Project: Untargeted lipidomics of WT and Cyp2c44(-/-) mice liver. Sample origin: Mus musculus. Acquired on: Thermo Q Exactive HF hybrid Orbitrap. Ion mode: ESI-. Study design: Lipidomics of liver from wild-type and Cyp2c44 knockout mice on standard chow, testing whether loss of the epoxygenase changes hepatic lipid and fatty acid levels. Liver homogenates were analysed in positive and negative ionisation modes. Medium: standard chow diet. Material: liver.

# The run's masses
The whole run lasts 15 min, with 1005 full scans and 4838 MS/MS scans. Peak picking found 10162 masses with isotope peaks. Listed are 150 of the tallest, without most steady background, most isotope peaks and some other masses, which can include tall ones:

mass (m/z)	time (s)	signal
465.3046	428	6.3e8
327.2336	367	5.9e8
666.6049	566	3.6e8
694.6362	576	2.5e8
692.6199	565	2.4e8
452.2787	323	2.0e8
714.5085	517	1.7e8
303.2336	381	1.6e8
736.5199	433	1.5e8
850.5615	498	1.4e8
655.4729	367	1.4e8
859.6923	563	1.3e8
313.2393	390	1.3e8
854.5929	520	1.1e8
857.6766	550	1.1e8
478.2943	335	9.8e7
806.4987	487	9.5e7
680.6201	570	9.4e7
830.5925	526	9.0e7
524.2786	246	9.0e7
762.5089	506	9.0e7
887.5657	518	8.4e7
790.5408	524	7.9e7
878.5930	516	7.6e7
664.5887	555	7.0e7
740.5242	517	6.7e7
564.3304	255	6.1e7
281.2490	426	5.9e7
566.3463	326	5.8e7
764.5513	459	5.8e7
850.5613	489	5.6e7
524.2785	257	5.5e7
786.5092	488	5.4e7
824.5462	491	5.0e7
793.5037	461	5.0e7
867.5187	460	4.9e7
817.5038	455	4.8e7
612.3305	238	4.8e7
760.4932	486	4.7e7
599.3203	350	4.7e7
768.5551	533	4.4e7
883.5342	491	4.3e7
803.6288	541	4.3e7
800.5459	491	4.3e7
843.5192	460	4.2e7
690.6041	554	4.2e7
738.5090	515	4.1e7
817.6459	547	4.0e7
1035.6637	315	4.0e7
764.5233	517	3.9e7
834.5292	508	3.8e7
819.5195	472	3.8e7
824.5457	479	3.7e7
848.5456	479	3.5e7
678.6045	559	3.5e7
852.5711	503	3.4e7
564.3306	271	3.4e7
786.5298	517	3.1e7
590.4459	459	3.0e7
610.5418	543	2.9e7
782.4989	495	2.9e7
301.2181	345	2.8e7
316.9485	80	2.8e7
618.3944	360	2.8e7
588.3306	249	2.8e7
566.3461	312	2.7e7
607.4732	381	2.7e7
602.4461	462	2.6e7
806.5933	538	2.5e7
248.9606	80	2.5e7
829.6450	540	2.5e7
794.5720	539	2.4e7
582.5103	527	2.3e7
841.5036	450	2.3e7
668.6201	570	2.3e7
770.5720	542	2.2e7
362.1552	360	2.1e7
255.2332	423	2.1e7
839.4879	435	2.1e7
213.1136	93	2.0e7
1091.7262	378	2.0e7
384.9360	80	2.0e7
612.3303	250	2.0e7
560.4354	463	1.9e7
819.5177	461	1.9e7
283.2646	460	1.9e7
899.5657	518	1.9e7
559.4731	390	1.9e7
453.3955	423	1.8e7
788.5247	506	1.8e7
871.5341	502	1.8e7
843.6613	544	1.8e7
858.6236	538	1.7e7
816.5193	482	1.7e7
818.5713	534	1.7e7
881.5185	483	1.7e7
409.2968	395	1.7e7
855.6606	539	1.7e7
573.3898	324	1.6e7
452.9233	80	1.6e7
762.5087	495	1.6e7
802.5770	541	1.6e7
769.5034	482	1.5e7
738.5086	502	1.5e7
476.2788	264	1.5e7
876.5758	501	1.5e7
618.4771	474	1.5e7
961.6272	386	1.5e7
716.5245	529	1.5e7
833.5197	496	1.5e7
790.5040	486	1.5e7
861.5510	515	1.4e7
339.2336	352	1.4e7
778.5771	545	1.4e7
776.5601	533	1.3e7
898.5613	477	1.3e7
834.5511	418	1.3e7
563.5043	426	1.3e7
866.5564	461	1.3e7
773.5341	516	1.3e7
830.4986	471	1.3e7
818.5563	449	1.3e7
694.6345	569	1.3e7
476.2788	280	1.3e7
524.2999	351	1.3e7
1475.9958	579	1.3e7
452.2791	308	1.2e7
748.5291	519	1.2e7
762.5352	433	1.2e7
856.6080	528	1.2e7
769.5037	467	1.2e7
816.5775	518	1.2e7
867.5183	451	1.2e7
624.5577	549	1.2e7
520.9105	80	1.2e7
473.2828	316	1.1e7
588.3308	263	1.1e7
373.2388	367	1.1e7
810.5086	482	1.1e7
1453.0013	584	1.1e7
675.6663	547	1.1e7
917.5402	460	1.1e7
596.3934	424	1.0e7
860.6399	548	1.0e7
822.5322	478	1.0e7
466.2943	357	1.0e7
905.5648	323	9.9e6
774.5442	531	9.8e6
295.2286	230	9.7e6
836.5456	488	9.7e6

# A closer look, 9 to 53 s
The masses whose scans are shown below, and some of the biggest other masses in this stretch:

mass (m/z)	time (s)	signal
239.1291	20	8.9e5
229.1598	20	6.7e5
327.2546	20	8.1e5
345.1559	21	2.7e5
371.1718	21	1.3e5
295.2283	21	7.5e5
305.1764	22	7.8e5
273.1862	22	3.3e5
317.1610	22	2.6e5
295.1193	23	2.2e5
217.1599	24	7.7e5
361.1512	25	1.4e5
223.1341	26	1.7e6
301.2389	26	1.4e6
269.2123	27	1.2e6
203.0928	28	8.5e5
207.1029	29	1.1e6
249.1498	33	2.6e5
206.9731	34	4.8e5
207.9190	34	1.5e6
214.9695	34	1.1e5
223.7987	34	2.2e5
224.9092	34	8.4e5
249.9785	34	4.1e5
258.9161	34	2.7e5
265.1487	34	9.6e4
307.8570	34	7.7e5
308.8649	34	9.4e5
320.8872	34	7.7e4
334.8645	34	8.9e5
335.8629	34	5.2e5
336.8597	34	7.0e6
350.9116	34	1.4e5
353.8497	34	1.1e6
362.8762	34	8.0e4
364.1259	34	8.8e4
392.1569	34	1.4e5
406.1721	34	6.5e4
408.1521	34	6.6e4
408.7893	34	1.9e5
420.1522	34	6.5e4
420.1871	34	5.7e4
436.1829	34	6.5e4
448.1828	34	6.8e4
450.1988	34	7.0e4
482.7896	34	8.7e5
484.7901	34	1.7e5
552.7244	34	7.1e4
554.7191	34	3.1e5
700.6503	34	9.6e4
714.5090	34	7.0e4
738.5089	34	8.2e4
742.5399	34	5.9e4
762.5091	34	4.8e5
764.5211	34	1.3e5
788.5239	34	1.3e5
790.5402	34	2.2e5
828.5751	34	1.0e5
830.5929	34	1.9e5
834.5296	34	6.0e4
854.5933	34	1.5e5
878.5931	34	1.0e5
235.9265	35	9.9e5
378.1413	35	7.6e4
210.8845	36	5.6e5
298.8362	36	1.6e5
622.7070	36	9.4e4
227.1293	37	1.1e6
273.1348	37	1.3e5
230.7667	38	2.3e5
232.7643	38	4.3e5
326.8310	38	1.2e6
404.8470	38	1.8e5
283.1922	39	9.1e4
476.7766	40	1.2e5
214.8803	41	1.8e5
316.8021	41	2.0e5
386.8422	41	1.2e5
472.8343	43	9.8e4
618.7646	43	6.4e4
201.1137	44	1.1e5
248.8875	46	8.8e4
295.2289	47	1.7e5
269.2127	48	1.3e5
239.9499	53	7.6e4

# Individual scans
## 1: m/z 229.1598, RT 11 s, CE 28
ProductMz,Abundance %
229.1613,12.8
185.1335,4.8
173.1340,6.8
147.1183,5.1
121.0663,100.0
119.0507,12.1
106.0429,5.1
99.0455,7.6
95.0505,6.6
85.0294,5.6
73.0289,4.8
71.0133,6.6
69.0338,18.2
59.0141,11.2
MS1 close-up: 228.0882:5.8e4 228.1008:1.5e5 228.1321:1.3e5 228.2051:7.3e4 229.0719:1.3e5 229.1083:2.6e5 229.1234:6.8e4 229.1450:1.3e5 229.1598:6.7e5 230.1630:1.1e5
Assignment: Best ion formula, uncertain: C16H21O-. The spectrum may be mixed.
Assigned peaks: m/z 229.1613 precursor | m/z 185.1335 C14H17- loss of C2H4O | m/z 173.1340 C13H17- loss of C3H4O | m/z 147.1183 C11H15- loss of C5H6O | m/z 121.0663 C8H9O- | m/z 119.0507 C8H7O- | m/z 95.0505 C6H7O- | m/z 69.0338 C4H5O-

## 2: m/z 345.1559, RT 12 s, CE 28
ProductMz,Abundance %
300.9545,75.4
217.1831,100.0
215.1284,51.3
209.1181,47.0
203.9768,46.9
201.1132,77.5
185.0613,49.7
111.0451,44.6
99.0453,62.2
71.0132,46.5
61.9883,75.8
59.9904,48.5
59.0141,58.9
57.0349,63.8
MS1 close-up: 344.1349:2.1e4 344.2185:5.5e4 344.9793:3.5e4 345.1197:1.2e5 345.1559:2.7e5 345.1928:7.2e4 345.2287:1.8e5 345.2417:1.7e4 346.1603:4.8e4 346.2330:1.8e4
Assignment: Best ion formula, uncertain: C16H25O8-. The spectrum may be mixed.
Assigned peaks: m/z 215.1284 C11H19O4- | m/z 209.1181 C12H17O3- | m/z 201.1132 C10H17O4- | m/z 185.0613 C12H9O2- | m/z 111.0451 C6H7O2- | m/z 99.0453 C5H7O2- | m/z 71.0132 C3H3O2- | m/z 59.0141 C2H3O2- | m/z 57.0349 C3H5O-

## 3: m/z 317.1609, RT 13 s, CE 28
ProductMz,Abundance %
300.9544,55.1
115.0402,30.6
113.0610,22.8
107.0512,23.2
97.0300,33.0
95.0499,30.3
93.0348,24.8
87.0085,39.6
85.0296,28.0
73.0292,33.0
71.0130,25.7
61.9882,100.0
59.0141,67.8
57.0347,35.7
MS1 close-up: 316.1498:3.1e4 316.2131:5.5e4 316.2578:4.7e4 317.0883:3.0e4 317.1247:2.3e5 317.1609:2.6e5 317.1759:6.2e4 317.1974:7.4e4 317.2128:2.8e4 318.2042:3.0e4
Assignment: Best ion formula, uncertain: C15H25O7-. This scan alone may not settle the call. The spectrum may be mixed.
Assigned peaks: m/z 115.0402 C5H7O3- | m/z 113.0610 C6H9O2- | m/z 107.0512 C7H7O- | m/z 97.0300 C5H5O2- | m/z 95.0499 C6H7O- | m/z 93.0348 C6H5O- | m/z 87.0085 C3H3O3- | m/z 85.0296 C4H5O2- | m/z 73.0292 C3H5O2- | m/z 71.0130 C3H3O2- | m/z 59.0141 C2H3O2- | m/z 57.0347 C3H5O-

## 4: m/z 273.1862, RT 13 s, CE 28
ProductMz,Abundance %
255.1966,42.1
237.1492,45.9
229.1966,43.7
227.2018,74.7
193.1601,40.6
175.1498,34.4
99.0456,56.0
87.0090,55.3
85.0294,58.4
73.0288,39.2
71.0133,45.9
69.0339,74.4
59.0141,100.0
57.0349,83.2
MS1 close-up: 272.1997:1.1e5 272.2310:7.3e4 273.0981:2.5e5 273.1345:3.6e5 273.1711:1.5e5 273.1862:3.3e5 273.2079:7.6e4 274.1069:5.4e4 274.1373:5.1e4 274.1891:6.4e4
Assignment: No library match. No formula scored well. Precursor loses CO2 to 229.1966. Low-mass fragments fit 99.0456 C5H7O2-, 85.0294 C4H5O2-, 59.0141 C2H3O2-, 57.0349 C3H5O-. The spectrum may be mixed.

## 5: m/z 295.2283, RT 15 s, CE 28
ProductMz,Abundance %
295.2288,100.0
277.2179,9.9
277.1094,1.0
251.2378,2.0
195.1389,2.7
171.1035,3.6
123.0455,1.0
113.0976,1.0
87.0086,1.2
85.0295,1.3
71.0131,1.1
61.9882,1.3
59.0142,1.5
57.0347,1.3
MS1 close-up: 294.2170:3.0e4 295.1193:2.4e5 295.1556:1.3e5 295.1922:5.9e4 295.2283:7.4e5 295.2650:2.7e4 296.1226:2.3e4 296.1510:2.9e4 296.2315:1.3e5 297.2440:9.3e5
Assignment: Ion formula C18H31O3-; adduct and structure open. Class: Fatty Acyls.
Assigned peaks: m/z 295.2288 precursor | m/z 277.2179 C18H29O2- loss of H2O | m/z 251.2378 C17H31O- loss of CO2 | m/z 195.1389 C12H19O2- | m/z 171.1035 C9H15O3- | m/z 123.0455 C7H7O2- | m/z 113.0976 C7H13O- | m/z 87.0086 C3H3O3- | m/z 85.0295 C4H5O2- | m/z 71.0131 C3H3O2- | m/z 59.0142 C2H3O2- | m/z 57.0347 C3H5O-

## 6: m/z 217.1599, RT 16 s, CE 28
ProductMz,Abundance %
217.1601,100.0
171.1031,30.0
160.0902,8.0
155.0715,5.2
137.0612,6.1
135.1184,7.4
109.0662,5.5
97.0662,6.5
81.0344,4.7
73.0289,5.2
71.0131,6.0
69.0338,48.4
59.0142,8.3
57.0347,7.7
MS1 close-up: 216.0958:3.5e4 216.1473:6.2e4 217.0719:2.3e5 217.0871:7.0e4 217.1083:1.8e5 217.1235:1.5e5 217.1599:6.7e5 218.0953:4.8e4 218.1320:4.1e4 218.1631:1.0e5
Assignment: Best ion formula, uncertain: C15H21O-. The spectrum may be mixed.
Assigned peaks: m/z 217.1601 precursor | m/z 160.0902 C11H12O-• | m/z 135.1184 C10H15- loss of C5H6O | m/z 109.0662 C7H9O- | m/z 97.0662 C6H9O- | m/z 81.0344 C5H5O- | m/z 69.0338 C4H5O- | m/z 57.0347 C3H5O-

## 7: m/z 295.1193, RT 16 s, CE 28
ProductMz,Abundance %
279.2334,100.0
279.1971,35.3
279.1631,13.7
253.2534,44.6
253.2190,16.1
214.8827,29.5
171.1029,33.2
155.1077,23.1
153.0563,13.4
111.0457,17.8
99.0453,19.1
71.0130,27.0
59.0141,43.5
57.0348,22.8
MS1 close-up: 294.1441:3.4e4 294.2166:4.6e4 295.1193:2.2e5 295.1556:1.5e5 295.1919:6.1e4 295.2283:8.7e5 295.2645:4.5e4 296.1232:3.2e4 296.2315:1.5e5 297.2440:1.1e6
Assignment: Best ion formula, uncertain: C15H19O6-. The spectrum may be mixed.
Assigned peaks: m/z 171.1029 C9H15O3- | m/z 155.1077 C9H15O2- | m/z 153.0563 C8H9O3- | m/z 111.0457 C6H7O2- | m/z 99.0453 C5H7O2- | m/z 71.0130 C3H3O2- | m/z 59.0141 C2H3O2- | m/z 57.0348 C3H5O-

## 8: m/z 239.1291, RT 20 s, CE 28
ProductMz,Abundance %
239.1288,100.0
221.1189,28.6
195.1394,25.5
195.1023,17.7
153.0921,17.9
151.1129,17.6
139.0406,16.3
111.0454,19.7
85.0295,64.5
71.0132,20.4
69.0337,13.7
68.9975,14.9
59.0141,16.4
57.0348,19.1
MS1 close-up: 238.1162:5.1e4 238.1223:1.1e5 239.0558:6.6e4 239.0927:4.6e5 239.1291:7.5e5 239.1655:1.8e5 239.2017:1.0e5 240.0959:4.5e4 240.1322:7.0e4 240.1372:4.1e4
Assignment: Ion formula C13H19O4-; adduct and structure open.
Assigned peaks: m/z 239.1288 precursor | m/z 221.1189 C13H17O3- loss of H2O | m/z 195.1394 C12H19O2- loss of CO2 | m/z 195.1023 C11H15O3- loss of C2H4O | m/z 153.0921 C9H13O2- loss of C4H6O2 | m/z 151.1129 C10H15O- loss of C3H4O3 | m/z 139.0406 C7H7O3- | m/z 111.0454 C6H7O2- | m/z 85.0295 C4H5O2- | m/z 71.0132 C3H3O2- | m/z 69.0337 C4H5O- | m/z 68.9975 C3HO2- | m/z 59.0141 C2H3O2- | m/z 57.0348 C3H5O-

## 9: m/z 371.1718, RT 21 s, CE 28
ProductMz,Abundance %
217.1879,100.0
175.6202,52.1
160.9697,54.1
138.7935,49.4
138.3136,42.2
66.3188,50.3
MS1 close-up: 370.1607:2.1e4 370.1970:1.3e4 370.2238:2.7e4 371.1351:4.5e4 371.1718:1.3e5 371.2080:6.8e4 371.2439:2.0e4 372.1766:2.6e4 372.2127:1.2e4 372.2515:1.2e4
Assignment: Best ion formula, uncertain: C18H27O8-. Another ion of the same compound would help confirm this. Much of the strong signal is not assigned to this ion. The spectrum may be mixed.

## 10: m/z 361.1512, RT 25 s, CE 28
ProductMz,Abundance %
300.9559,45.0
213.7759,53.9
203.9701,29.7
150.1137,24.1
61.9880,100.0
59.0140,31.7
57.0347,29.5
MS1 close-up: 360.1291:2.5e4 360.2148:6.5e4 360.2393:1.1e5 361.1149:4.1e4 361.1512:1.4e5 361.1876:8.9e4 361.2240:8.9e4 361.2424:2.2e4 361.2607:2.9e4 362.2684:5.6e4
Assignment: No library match. No formula scored well. Low-mass fragments fit 150.1137 C6H16NO3-, 59.0140 C2H3O2-, 57.0347 C3H5O-. The spectrum may be mixed.

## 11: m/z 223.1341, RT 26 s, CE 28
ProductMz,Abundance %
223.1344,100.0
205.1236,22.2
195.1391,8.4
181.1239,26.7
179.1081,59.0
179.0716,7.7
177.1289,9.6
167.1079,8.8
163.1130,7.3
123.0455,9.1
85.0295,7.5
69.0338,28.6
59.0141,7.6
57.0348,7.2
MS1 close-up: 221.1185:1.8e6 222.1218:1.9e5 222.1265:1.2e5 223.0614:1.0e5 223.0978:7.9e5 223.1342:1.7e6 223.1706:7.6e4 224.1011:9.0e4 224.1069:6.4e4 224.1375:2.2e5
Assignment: Ion formula C13H19O3-; adduct and structure open.
Assigned peaks: m/z 223.1344 precursor | m/z 205.1236 C13H17O2- loss of H2O | m/z 195.1391 C12H19O2- loss of CO | m/z 181.1239 C11H17O2- loss of C2H2O | m/z 179.1081 C11H15O2- loss of C2H4O | m/z 179.0716 C10H11O3- loss of C3H8 | m/z 177.1289 C12H17O- loss of CH2O2 | m/z 167.1079 C10H15O2- loss of C3H4O | m/z 163.1130 C11H15O- loss of C2H4O2 | m/z 123.0455 C7H7O2- | m/z 85.0295 C4H5O2- | m/z 69.0338 C4H5O- | m/z 59.0141 C2H3O2- | m/z 57.0348 C3H5O-

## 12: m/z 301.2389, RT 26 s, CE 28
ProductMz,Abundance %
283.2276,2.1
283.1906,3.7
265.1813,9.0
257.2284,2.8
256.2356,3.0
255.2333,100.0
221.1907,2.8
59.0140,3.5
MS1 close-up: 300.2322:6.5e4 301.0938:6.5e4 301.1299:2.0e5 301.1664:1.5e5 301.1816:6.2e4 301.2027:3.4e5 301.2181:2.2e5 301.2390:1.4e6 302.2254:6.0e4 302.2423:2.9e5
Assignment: Ion formula C17H33O4-; adduct and structure open.
Assigned peaks: m/z 255.2333 C16H31O2- loss of CH2O2

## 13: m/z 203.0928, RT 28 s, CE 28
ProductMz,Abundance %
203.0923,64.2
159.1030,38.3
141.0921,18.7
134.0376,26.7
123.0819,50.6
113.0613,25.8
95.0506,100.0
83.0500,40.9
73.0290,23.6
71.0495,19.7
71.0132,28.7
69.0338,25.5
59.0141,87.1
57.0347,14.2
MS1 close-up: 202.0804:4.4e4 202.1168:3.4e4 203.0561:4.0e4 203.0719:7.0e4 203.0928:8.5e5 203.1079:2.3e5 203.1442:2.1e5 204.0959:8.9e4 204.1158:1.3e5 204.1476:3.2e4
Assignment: Ion formula C9H15O5-; adduct and structure open.
Assigned peaks: m/z 203.0923 precursor | m/z 159.1030 C8H15O3- loss of CO2 | m/z 141.0921 C8H13O2- loss of CH2O3 | m/z 134.0376 C8H6O2-• | m/z 123.0819 C8H11O- loss of CH4O4 | m/z 113.0613 C6H9O2- loss of C3H6O3 | m/z 95.0506 C6H7O- | m/z 83.0500 C5H7O- | m/z 73.0290 C3H5O2- | m/z 71.0495 C4H7O- | m/z 71.0132 C3H3O2- | m/z 69.0338 C4H5O- | m/z 59.0141 C2H3O2- | m/z 57.0347 C3H5O-

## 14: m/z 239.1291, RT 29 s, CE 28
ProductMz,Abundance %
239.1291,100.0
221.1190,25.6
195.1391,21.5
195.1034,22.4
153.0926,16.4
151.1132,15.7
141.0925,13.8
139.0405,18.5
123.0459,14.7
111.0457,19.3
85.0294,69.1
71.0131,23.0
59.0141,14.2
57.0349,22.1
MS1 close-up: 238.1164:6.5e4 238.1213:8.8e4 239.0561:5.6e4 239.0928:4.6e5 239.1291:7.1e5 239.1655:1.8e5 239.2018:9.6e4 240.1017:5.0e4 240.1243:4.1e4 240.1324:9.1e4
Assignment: Ion formula C13H19O4-; adduct and structure open.
Assigned peaks: m/z 239.1291 precursor | m/z 221.1190 C13H17O3- loss of H2O | m/z 195.1391 C12H19O2- loss of CO2 | m/z 195.1034 C11H15O3- loss of C2H4O | m/z 153.0926 C9H13O2- loss of C4H6O2 | m/z 151.1132 C10H15O- loss of C3H4O3 | m/z 141.0925 C8H13O2- loss of C5H6O2 | m/z 139.0405 C7H7O3- | m/z 123.0459 C7H7O2- | m/z 111.0457 C6H7O2- | m/z 85.0294 C4H5O2- | m/z 71.0131 C3H3O2- | m/z 59.0141 C2H3O2- | m/z 57.0349 C3H5O-

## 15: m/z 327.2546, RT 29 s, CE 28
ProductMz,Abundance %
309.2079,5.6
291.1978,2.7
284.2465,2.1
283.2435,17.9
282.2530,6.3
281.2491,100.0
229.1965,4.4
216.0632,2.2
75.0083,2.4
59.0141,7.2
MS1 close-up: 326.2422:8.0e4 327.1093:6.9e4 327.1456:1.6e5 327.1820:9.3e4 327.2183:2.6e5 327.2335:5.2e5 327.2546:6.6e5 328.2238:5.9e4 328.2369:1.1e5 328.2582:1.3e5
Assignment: Ion formula C19H35O4-; adduct and structure open. Class: Fatty Acyls.
Assigned peaks: m/z 281.2491 C18H33O2- loss of CH2O2 | m/z 229.1965 C17H25- | m/z 59.0141 C2H3O2-

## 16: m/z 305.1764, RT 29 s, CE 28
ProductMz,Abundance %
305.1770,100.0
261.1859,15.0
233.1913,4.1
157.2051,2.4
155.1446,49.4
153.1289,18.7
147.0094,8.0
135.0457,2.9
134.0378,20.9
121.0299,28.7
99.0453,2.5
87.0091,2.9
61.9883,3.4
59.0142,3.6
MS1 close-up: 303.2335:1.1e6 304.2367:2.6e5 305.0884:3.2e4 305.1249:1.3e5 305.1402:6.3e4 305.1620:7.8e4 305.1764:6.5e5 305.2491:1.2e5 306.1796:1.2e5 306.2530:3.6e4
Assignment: [M-H]- of C18H26O4. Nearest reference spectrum Decyl hydrogen phthalate, CCCCCCCCCCOC(=O)c1ccccc1C(=O)O; the fit is partial, so an isomer is as likely. Chain, branch and double-bond positions are not determined. (Benzenoids / Benzene and substituted derivatives).
Assigned peaks: m/z 305.1770 precursor | m/z 155.1446 C10H19O- | m/z 153.1289 C10H17O- | m/z 135.0457 C8H7O2- | m/z 134.0378 C8H6O2-• | m/z 121.0299 C7H5O2-

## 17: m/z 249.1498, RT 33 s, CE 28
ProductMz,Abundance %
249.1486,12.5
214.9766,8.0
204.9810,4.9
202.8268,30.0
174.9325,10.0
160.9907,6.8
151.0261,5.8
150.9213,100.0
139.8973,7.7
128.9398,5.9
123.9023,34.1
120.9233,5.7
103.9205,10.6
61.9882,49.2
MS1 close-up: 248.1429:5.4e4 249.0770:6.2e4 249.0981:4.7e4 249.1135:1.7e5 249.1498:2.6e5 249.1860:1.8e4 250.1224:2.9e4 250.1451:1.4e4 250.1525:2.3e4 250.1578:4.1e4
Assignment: Ion formula C15H21O3-; adduct and structure open. This scan alone may not settle the call. The spectrum may be mixed.

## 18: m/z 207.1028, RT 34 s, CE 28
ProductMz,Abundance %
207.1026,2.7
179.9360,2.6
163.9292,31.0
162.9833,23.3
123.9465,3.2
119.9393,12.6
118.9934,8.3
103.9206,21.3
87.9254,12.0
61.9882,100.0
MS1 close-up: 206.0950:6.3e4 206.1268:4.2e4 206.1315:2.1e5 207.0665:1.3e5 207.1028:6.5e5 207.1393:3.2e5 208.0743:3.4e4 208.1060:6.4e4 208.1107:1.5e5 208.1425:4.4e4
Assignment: Ion formula C12H15O3-; adduct and structure open. This scan alone may not settle the call. Much of the strong signal is not assigned to this ion.

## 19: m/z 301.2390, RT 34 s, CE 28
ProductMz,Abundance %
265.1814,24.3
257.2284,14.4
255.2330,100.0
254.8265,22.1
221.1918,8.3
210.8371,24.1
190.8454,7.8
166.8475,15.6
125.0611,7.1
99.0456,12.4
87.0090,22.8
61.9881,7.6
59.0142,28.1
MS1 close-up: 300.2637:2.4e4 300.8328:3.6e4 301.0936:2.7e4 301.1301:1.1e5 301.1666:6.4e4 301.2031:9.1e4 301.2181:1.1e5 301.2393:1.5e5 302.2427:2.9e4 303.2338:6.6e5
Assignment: Ion formula C17H33O4-; adduct and structure open.
Assigned peaks: m/z 255.2330 C16H31O2- loss of CH2O2 | m/z 221.1918 C15H25O- | m/z 125.0611 C7H9O2- | m/z 99.0456 C5H7O2- | m/z 87.0090 C3H3O3- | m/z 59.0142 C2H3O2-

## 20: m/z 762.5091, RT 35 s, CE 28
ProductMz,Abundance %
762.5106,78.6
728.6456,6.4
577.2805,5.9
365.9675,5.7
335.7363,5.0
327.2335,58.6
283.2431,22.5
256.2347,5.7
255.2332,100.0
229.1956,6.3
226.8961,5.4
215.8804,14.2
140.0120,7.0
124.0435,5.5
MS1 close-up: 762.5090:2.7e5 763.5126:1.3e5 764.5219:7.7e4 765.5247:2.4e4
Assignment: Lipid: PE 16:0_22:6 (C43H74NO8P, [M-H]-).
Assigned peaks: m/z 762.5106 precursor | m/z 327.2335 C22H31O2- | m/z 283.2431 C21H31- | m/z 255.2332 C16H31O2- | m/z 229.1956 C17H25- | m/z 140.0120 C2H7NO4P-

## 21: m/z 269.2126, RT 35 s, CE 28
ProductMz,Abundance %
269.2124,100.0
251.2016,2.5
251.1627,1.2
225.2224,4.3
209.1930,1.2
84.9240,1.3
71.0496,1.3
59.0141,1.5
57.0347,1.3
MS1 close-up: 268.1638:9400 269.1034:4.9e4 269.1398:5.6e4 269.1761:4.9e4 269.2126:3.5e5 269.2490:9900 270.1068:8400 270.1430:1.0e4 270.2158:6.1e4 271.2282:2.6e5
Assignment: Ion formula C16H29O3-; adduct and structure open. Class: Fatty Acyls.
Assigned peaks: m/z 269.2124 precursor | m/z 251.2016 C16H27O2- loss of H2O | m/z 225.2224 C15H29O- loss of CO2 | m/z 71.0496 C4H7O- | m/z 59.0141 C2H3O2- | m/z 57.0347 C3H5O-

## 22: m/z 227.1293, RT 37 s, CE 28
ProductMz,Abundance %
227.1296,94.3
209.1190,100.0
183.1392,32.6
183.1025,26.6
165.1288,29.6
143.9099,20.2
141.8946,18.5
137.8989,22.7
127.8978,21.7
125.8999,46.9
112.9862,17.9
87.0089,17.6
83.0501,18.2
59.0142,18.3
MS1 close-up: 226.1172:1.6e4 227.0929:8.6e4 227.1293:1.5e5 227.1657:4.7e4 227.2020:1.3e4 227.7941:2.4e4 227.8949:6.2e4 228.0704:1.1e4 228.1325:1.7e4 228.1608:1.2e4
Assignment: Ion formula C12H19O4-; adduct and structure open.
Assigned peaks: m/z 227.1296 precursor | m/z 209.1190 C12H17O3- loss of H2O | m/z 183.1392 C11H19O2- loss of CO2 | m/z 183.1025 C10H15O3- loss of C2H4O | m/z 165.1288 C11H17O- loss of CH2O3 | m/z 87.0089 C3H3O3- | m/z 83.0501 C5H7O- | m/z 59.0142 C2H3O2-

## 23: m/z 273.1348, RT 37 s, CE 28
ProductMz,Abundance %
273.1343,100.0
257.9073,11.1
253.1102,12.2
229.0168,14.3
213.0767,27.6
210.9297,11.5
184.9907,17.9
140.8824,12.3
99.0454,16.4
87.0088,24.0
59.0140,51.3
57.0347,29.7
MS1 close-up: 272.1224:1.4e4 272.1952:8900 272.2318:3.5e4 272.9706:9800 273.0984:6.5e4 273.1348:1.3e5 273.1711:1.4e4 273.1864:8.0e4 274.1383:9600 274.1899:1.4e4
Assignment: Ion formula C13H21O6-; adduct and structure open.
Assigned peaks: m/z 273.1343 precursor | m/z 213.0767 C10H13O5- loss of C3H8O | m/z 99.0454 C5H7O2- | m/z 87.0088 C3H3O3- | m/z 59.0140 C2H3O2- | m/z 57.0347 C3H5O-

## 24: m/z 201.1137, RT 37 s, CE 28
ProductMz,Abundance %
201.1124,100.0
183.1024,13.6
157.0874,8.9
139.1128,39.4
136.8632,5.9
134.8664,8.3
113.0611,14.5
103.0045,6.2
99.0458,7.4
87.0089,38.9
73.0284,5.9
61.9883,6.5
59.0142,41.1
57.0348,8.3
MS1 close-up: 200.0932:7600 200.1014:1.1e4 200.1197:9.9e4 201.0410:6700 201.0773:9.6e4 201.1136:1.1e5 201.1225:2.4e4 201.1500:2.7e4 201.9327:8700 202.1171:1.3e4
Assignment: Ion formula C10H17O4-; adduct and structure open.
Assigned peaks: m/z 201.1124 precursor | m/z 183.1024 C10H15O3- loss of H2O | m/z 157.0874 C8H13O3- loss of C2H4O | m/z 139.1128 C9H15O- loss of CH2O3 | m/z 113.0611 C6H9O2- loss of C4H8O2 | m/z 103.0045 C3H3O4- loss of C7H14 | m/z 99.0458 C5H7O2- | m/z 87.0089 C3H3O3- | m/z 59.0142 C2H3O2- | m/z 57.0348 C3H5O-

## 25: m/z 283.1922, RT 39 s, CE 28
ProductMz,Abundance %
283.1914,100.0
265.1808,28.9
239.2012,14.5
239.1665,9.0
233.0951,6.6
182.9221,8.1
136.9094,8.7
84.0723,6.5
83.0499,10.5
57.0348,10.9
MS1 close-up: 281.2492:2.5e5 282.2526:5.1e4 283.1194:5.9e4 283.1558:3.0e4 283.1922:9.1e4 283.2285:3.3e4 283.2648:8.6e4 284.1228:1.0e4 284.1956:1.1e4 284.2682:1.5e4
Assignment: Ion formula C16H27O4-; adduct and structure open.
Chance of each structure for C16H28O4 [M-H]-: Koninginin A, CCCCCCC1OC23OC1CCC2C(O)CCC3O, p=0.20 | something else, p=0.80
Assigned peaks: m/z 283.1914 precursor | m/z 265.1808 C16H25O3- loss of H2O | m/z 239.2012 C15H27O2- loss of CO2 | m/z 239.1665 C14H23O3- loss of C2H4O | m/z 83.0499 C5H7O- | m/z 57.0348 C3H5O-

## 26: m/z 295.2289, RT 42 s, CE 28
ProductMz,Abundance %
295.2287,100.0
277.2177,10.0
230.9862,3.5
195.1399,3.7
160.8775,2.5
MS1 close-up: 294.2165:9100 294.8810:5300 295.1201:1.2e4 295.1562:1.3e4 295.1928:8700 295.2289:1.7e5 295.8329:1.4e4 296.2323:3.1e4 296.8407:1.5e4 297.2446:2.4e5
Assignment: Ion formula C18H31O3-; adduct and structure open. Class: Fatty Acyls.
Assigned peaks: m/z 295.2287 precursor | m/z 277.2177 C18H29O2- loss of H2O | m/z 195.1399 C12H19O2-

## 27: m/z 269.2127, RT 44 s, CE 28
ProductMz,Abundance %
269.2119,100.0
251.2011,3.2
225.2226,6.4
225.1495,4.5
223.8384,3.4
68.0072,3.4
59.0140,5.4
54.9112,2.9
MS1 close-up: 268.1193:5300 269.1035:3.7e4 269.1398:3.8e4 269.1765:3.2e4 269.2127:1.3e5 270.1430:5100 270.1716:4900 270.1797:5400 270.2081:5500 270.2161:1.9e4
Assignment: Ion formula C16H29O3-; adduct and structure open.
Chance of each structure for C16H30O3 [M-H]-: 16-oxohexadecanoic acid, O=CCCCCCCCCCCCCCCC(=O)O, p=0.14 | 11-Oxohexadecanoic acid, CCCCCC(=O)CCCCCCCCCC(=O)O, p=0.09 | 10-keto palmitic acid, CCCCCCC(=O)CCCCCCCCC(=O)O, p=0.07 | 3-oxopalmitic acid, CCCCCCCCCCCCCC(=O)CC(=O)O, p=0.06 | something else, p=0.64
Assigned peaks: m/z 269.2119 precursor | m/z 251.2011 C16H27O2- loss of H2O | m/z 225.2226 C15H29O- loss of CO2 | m/z 225.1495 C13H21O3- loss of C3H8 | m/z 59.0140 C2H3O2-

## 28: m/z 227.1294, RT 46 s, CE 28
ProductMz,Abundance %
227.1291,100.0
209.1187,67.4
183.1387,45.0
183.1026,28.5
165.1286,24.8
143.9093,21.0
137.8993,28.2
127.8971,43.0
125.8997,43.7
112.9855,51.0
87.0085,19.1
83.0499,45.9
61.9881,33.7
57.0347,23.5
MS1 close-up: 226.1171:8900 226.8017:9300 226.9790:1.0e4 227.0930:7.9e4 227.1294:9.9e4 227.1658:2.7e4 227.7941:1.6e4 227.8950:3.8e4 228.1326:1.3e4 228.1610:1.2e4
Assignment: Ion formula C12H19O4-; adduct and structure open.
Assigned peaks: m/z 227.1291 precursor | m/z 209.1187 C12H17O3- loss of H2O | m/z 183.1387 C11H19O2- loss of CO2 | m/z 183.1026 C10H15O3- loss of C2H4O | m/z 165.1286 C11H17O- loss of CH2O3 | m/z 87.0085 C3H3O3- | m/z 83.0499 C5H7O- | m/z 57.0347 C3H5O-

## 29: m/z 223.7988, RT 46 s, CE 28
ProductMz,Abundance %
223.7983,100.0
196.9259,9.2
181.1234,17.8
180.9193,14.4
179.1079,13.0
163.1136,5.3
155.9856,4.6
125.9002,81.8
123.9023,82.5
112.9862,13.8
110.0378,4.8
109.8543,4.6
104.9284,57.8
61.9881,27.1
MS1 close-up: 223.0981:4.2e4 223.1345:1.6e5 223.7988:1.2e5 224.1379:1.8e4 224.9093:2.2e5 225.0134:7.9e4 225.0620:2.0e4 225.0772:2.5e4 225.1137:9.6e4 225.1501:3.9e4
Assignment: Reads as inorganic or metal-containing ion. The spectrum may be mixed.

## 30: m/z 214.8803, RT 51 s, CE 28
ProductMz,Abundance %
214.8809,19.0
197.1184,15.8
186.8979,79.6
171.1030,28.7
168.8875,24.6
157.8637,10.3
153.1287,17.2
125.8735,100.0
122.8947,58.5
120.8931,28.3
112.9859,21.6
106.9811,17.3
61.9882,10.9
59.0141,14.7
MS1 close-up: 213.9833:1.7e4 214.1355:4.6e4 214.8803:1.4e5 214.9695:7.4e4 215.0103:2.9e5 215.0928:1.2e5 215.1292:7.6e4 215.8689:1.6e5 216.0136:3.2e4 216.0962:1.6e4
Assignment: Reads as inorganic or metal-containing ion. This scan alone may not settle the call. The spectrum may be mixed.

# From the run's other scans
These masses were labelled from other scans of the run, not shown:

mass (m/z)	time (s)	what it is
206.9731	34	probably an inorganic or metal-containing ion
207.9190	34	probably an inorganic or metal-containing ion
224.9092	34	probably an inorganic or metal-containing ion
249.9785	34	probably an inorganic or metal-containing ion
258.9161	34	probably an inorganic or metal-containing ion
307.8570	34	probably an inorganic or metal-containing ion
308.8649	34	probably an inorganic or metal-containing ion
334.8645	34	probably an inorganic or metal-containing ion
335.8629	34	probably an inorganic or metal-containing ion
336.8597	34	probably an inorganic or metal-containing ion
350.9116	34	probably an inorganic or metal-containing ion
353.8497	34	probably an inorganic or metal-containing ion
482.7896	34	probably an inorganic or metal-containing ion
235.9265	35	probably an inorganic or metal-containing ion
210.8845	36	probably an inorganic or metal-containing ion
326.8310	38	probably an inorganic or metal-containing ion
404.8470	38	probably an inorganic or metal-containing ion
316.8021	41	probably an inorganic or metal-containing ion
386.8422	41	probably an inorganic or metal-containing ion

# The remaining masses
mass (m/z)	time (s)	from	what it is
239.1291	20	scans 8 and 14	C13H19O4-
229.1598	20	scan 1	tentatively C16H21O- (the spectrum may be mixed)
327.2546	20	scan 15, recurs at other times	C19H35O4- (perhaps background, or a peak's tail)
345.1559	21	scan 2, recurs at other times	tentatively C16H25O8- (the spectrum may be mixed) (perhaps background, or a peak's tail)
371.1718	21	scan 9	tentatively C18H27O8- (the spectrum may be mixed)
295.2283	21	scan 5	C18H31O3-
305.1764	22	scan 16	tentatively Decyl hydrogen phthalate or an isomer, C18H26O4 [M-H]-, usually a lab contaminant
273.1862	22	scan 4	unassigned
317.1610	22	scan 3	tentatively C15H25O7- (the spectrum may be mixed)
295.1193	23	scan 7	tentatively C15H19O6- (the spectrum may be mixed)
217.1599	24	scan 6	tentatively C15H21O- (the spectrum may be mixed)
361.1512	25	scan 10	unassigned
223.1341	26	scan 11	C13H19O3-
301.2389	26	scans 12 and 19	C17H33O4-
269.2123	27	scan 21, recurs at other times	C16H29O3- (perhaps background, or a peak's tail)
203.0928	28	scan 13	C9H15O5-
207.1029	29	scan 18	probably C12H15O3- (the spectrum may be mixed)
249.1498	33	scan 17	probably C15H21O3- (the spectrum may be mixed)
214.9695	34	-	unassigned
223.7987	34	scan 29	probably an inorganic or metal-containing ion
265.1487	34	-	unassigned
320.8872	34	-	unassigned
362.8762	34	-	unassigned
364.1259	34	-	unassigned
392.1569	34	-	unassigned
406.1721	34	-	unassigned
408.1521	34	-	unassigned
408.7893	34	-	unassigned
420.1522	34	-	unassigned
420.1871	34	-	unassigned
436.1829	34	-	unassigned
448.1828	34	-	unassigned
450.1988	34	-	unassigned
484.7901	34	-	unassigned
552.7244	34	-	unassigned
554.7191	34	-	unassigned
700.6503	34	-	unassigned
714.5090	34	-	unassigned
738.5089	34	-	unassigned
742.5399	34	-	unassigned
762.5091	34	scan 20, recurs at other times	PE 16:0_22:6, C43H74NO8P [M-H]- (perhaps background, or a peak's tail)
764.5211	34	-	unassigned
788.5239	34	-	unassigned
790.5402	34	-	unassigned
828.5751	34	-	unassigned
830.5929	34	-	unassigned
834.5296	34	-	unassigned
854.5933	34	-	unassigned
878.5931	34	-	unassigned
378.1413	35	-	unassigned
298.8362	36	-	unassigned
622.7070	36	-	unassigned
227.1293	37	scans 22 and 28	C12H19O4-
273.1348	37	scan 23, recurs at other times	C13H21O6- (perhaps background, or a peak's tail)
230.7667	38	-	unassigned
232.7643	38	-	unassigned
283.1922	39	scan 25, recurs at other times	C16H27O4- (perhaps background, or a peak's tail)
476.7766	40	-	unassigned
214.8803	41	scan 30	probably an inorganic or metal-containing ion
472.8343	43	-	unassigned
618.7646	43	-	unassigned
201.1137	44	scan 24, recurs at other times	C10H17O4- (perhaps background, or a peak's tail)
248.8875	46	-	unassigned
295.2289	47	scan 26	C18H31O3-
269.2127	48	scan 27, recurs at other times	C16H29O3- (perhaps background, or a peak's tail)
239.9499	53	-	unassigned